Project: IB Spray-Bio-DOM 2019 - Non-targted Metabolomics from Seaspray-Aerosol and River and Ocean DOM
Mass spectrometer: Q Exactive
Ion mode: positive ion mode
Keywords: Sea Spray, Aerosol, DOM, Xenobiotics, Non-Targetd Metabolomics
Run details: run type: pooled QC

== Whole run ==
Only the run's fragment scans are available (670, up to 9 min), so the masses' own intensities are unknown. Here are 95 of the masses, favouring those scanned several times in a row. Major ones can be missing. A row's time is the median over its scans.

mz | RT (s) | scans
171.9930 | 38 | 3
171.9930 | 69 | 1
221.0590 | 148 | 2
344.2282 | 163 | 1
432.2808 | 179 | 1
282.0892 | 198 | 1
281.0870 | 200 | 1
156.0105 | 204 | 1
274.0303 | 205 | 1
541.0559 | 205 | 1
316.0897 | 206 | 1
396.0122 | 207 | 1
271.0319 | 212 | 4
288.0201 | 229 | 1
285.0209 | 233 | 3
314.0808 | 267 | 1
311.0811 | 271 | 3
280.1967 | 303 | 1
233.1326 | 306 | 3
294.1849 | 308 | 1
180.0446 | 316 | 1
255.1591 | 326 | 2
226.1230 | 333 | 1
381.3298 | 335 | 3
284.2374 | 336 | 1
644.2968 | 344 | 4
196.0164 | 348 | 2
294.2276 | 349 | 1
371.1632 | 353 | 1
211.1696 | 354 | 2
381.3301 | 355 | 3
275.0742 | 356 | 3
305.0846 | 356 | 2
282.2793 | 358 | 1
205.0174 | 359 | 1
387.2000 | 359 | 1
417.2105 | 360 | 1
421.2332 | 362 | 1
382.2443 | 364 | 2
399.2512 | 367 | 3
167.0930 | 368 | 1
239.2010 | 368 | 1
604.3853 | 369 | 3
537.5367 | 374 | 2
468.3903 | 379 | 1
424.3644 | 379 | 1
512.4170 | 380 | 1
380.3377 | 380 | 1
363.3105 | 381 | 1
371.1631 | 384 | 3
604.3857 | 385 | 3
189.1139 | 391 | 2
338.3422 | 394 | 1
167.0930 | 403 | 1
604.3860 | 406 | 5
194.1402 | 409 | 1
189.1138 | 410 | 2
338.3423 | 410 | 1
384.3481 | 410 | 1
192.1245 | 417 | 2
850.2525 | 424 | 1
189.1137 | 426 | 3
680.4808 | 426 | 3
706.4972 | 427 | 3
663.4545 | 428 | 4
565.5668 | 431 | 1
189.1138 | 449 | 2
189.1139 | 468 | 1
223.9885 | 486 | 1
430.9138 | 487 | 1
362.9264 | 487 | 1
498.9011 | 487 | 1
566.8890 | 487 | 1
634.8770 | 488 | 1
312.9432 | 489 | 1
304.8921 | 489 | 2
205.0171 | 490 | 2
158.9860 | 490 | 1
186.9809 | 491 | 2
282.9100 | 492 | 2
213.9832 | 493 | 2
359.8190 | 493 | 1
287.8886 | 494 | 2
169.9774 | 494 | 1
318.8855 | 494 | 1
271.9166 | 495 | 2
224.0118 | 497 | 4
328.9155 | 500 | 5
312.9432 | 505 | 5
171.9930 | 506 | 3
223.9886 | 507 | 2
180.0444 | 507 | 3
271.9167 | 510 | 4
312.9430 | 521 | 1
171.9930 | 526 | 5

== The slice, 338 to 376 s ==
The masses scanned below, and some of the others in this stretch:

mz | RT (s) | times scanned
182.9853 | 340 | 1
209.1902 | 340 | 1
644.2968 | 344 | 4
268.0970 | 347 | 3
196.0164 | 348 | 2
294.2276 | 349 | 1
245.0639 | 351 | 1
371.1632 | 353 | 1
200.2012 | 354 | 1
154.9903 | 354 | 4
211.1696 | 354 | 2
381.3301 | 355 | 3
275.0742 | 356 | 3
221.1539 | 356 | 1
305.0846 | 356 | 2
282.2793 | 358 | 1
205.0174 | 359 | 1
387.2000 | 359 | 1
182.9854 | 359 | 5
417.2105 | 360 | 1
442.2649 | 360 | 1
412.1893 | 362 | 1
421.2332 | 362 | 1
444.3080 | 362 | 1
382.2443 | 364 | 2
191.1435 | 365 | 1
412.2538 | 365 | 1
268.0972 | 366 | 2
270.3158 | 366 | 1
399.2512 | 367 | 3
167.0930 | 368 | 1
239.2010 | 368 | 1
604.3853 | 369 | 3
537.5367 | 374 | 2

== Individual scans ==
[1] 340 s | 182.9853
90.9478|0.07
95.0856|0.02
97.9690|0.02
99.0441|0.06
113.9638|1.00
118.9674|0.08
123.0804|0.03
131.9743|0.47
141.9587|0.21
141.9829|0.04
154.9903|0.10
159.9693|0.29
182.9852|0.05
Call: Reads as inorganic or metal-containing ion.

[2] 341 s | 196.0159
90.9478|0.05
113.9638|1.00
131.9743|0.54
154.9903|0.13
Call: Reads as inorganic or metal-containing ion.

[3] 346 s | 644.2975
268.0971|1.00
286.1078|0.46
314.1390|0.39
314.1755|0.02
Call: Tentative composition C36H42N3O8+. This ion alone may not settle the call.
Fragment ions: m/z 314.1390 C18H20NO4+; m/z 286.1078 C16H16NO4+; m/z 268.0971 C16H14NO3+

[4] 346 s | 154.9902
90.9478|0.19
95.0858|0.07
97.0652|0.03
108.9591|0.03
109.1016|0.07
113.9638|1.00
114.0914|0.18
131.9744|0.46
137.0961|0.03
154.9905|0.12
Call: Probably not a sample metabolite as such: iron adduct ion, FeC4H7N2O+.

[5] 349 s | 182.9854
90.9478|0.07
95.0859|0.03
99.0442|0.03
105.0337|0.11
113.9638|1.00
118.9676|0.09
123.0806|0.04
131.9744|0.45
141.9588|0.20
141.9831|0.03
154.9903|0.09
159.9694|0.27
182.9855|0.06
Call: Reads as inorganic or metal-containing ion.

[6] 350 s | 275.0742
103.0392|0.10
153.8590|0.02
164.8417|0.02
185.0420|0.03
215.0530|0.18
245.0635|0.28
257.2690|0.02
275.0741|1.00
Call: Tentative composition C9H16NaO8+.
Possible structures for C9H16O8 [M+Na]+ (probability): acetyloxymethoxymethoxymethoxymethoxymethyl acetate, CC(=O)OCOCOCOCOCOC(C)=O: 0.28; none of these: 0.72
Fragment ions: m/z 275.0741 C9H16NaO8+ precursor; m/z 245.0635 C8H14NaO7+; m/z 215.0530 C7H12NaO6+; m/z 185.0420 C6H10NaO5+; m/z 103.0392 C4H7O3+

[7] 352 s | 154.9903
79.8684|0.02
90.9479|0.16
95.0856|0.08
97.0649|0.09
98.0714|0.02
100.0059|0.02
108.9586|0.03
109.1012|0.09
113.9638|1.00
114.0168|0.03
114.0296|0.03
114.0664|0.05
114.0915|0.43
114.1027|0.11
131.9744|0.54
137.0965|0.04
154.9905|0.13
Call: Probably not a sample metabolite as such: iron adduct ion, FeC4H7N2O+.

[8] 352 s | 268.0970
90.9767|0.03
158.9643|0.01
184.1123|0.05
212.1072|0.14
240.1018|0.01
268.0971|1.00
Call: Tentative composition C16H14NO3+. Likely class: Coumarins and derivatives.
Fragment ions: m/z 268.0971 C16H14NO3+ precursor; m/z 240.1018 C15H14NO2+; m/z 212.1072 C14H14NO+; m/z 184.1123 C13H14N+

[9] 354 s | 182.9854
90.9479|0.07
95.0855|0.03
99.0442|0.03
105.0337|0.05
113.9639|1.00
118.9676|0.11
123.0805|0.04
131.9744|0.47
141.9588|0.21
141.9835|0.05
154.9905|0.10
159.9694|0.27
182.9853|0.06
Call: Reads as inorganic or metal-containing ion.

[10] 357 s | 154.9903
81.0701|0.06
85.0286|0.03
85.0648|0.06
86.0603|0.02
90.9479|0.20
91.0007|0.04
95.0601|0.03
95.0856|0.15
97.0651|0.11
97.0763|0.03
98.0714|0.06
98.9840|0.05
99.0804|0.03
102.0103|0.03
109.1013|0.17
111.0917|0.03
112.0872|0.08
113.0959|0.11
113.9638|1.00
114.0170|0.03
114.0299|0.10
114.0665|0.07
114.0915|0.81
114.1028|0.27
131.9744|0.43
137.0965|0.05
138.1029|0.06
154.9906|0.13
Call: Probably not a sample metabolite as such: iron adduct ion, FeC4H7N2O+. This scan alone may not settle the call.

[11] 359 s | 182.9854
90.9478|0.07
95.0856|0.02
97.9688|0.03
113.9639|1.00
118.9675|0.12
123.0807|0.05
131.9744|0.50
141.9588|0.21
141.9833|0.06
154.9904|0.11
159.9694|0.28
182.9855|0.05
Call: Reads as inorganic or metal-containing ion.

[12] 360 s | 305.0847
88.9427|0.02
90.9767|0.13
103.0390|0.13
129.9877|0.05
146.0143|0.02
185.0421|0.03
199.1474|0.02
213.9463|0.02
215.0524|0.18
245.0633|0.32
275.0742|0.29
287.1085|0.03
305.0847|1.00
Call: Tentative composition C10H18NaO9+.
Fragment ions: m/z 305.0847 C10H18NaO9+ precursor; m/z 275.0742 C9H16NaO8+; m/z 245.0633 C8H14NaO7+; m/z 215.0524 C7H12NaO6+; m/z 185.0421 C6H10NaO5+; m/z 103.0390 C4H7O3+

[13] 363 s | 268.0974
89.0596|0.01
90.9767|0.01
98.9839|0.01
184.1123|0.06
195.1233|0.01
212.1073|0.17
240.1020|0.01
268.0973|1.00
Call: Composition C16H14NO3+; not identified further.
Fragment ions: m/z 268.0973 C16H14NO3+ precursor; m/z 240.1020 C15H14NO2+; m/z 212.1073 C14H14NO+; m/z 184.1123 C13H14N+

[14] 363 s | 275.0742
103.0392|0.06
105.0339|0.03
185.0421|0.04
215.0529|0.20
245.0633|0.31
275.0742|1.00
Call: Tentative composition C9H16NaO8+.
Possible structures for C9H16O8 [M+Na]+ (probability): acetyloxymethoxymethoxymethoxymethoxymethyl acetate, CC(=O)OCOCOCOCOCOC(C)=O: 0.28; none of these: 0.72
Fragment ions: m/z 275.0742 C9H16NaO8+ precursor; m/z 245.0633 C8H14NaO7+; m/z 215.0529 C7H12NaO6+; m/z 185.0421 C6H10NaO5+; m/z 105.0339 C7H5O+; m/z 103.0392 C4H7O3+

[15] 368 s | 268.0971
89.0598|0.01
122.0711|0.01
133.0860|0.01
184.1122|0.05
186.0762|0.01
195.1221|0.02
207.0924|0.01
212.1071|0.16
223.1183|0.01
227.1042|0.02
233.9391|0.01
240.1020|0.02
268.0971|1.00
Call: Composition C16H14NO3+; not identified further. Likely class: Coumarins and derivatives.
Fragment ions: m/z 268.0971 C16H14NO3+ precursor; m/z 240.1020 C15H14NO2+; m/z 212.1071 C14H14NO+; m/z 184.1122 C13H14N+

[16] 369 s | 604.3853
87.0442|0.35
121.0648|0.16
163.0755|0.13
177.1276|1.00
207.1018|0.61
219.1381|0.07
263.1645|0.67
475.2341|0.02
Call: [M+NH4]+ of C34H50O8, probably Cc1cc(CCC(=O)OCCOCCOCCOC(=O)CCc2cc(C)c(O)c(C(C)(C)C)c2)cc(C(C)(C)C)c1O. Likely class: Benzene and substituted derivatives.
Possible structures for C34H50O8 [M+NH4]+ (probability): Cc1cc(CCC(=O)OCCOCCOCCOC(=O)CCc2cc(C)c(O)c(C(C)(C)C)c2)cc(C(C)(C)C)c1O: 0.85; none of these: 0.15
Fragment ions: m/z 263.1645 C16H23O3+ (piece *CCOC(=O)CCc1cc(C)c(O)c(C(C)(C)C)c1); m/z 219.1381 C14H19O2+ (piece *C(=O)CCc1cc(C)c(O)c(C(C)(C)C)c1); m/z 207.1018 C12H15O3+; m/z 177.1276 C12H17O+ (piece *Cc1cc(C)c(O)c(C(C)(C)C)c1); m/z 163.0755 C10H11O2+; m/z 121.0648 C8H9O+; m/z 87.0442 C4H7O2+

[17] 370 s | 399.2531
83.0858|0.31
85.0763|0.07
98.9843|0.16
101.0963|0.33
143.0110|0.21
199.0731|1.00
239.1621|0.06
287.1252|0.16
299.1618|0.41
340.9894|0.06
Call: Formula: undetermined. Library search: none.

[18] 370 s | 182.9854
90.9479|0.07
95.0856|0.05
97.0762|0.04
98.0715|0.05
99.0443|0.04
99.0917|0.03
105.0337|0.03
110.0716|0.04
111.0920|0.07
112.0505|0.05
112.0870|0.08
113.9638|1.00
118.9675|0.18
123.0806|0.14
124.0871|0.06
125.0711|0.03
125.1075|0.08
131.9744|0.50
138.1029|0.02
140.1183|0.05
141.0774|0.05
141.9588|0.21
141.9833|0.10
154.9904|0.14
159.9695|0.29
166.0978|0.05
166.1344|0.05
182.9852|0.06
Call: Reads as inorganic or metal-containing ion. This scan alone may not settle the call.

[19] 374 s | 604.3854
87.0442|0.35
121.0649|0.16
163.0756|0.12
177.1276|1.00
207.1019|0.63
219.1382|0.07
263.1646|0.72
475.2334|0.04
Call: [M+NH4]+ of C34H50O8, probably Cc1cc(CCC(=O)OCCOCCOCCOC(=O)CCc2cc(C)c(O)c(C(C)(C)C)c2)cc(C(C)(C)C)c1O. Likely class: Benzene and substituted derivatives.
Possible structures for C34H50O8 [M+NH4]+ (probability): Cc1cc(CCC(=O)OCCOCCOCCOC(=O)CCc2cc(C)c(O)c(C(C)(C)C)c2)cc(C(C)(C)C)c1O: 0.85; none of these: 0.15
Fragment ions: m/z 475.2334 C26H35O8+; m/z 263.1646 C16H23O3+ (piece *CCOC(=O)CCc1cc(C)c(O)c(C(C)(C)C)c1); m/z 219.1382 C14H19O2+ (piece *C(=O)CCc1cc(C)c(O)c(C(C)(C)C)c1); m/z 207.1019 C12H15O3+; m/z 177.1276 C12H17O+ (piece *Cc1cc(C)c(O)c(C(C)(C)C)c1); m/z 163.0756 C10H11O2+; m/z 121.0649 C8H9O+; m/z 87.0442 C4H7O2+

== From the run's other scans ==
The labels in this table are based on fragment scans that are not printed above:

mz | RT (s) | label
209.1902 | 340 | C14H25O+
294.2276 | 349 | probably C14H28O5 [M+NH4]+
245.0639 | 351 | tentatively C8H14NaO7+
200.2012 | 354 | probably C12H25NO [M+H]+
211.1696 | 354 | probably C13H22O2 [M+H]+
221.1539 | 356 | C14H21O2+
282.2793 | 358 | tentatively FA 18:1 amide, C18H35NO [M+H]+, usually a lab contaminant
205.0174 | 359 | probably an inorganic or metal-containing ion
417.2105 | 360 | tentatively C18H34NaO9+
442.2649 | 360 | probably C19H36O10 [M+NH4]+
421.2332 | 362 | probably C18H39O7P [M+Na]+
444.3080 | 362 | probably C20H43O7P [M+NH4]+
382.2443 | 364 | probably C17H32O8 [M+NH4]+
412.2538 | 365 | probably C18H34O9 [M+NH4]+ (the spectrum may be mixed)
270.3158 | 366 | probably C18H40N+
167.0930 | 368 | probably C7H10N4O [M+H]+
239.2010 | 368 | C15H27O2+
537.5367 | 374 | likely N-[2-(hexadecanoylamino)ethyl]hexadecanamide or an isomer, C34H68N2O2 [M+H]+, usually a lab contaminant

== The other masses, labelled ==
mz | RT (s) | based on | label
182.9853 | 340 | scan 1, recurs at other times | probably an inorganic or metal-containing ion (perhaps background, or a peak's tail)
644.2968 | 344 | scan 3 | tentatively C36H42N3O8+
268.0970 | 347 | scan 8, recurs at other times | tentatively C16H14NO3+ (perhaps background, or a peak's tail)
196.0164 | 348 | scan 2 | probably an inorganic or metal-containing ion
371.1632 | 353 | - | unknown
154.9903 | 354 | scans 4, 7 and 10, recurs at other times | probably an iron adduct ion (perhaps background, or a peak's tail)
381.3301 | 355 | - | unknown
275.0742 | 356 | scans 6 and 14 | tentatively C9H16NaO8+
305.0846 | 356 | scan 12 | tentatively C10H18NaO9+
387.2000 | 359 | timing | probably [M+Na]+ of the molecule that gives 382.2443 (C17H32O8)
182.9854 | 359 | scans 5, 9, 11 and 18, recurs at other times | probably an inorganic or metal-containing ion (perhaps background, or a peak's tail)
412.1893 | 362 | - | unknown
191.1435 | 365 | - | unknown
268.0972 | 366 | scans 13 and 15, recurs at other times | C16H14NO3+ (perhaps background, or a peak's tail)
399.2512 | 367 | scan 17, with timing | probably [M+H]+ of the molecule that gives 421.2332 (C18H39O7P)
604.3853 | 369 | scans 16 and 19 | likely Cc1cc(CCC(=O)OCCOCCOCCOC(=O)CCc2cc(C)c(O)c(C(C)(C)C)c2)cc(C(C)(C)C)c1O, C34H50O8 [M+NH4]+, usually a lab contaminant

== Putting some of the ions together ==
- At 362 s, 2 masses probably come from one molecule, C18H39O7P: 421.2332 [M+Na]+ and 399.2512 [M+H]+.
- At 364 s, 2 masses probably come from one molecule, C17H32O8: 382.2443 [M+NH4]+ and 387.2000 [M+Na]+.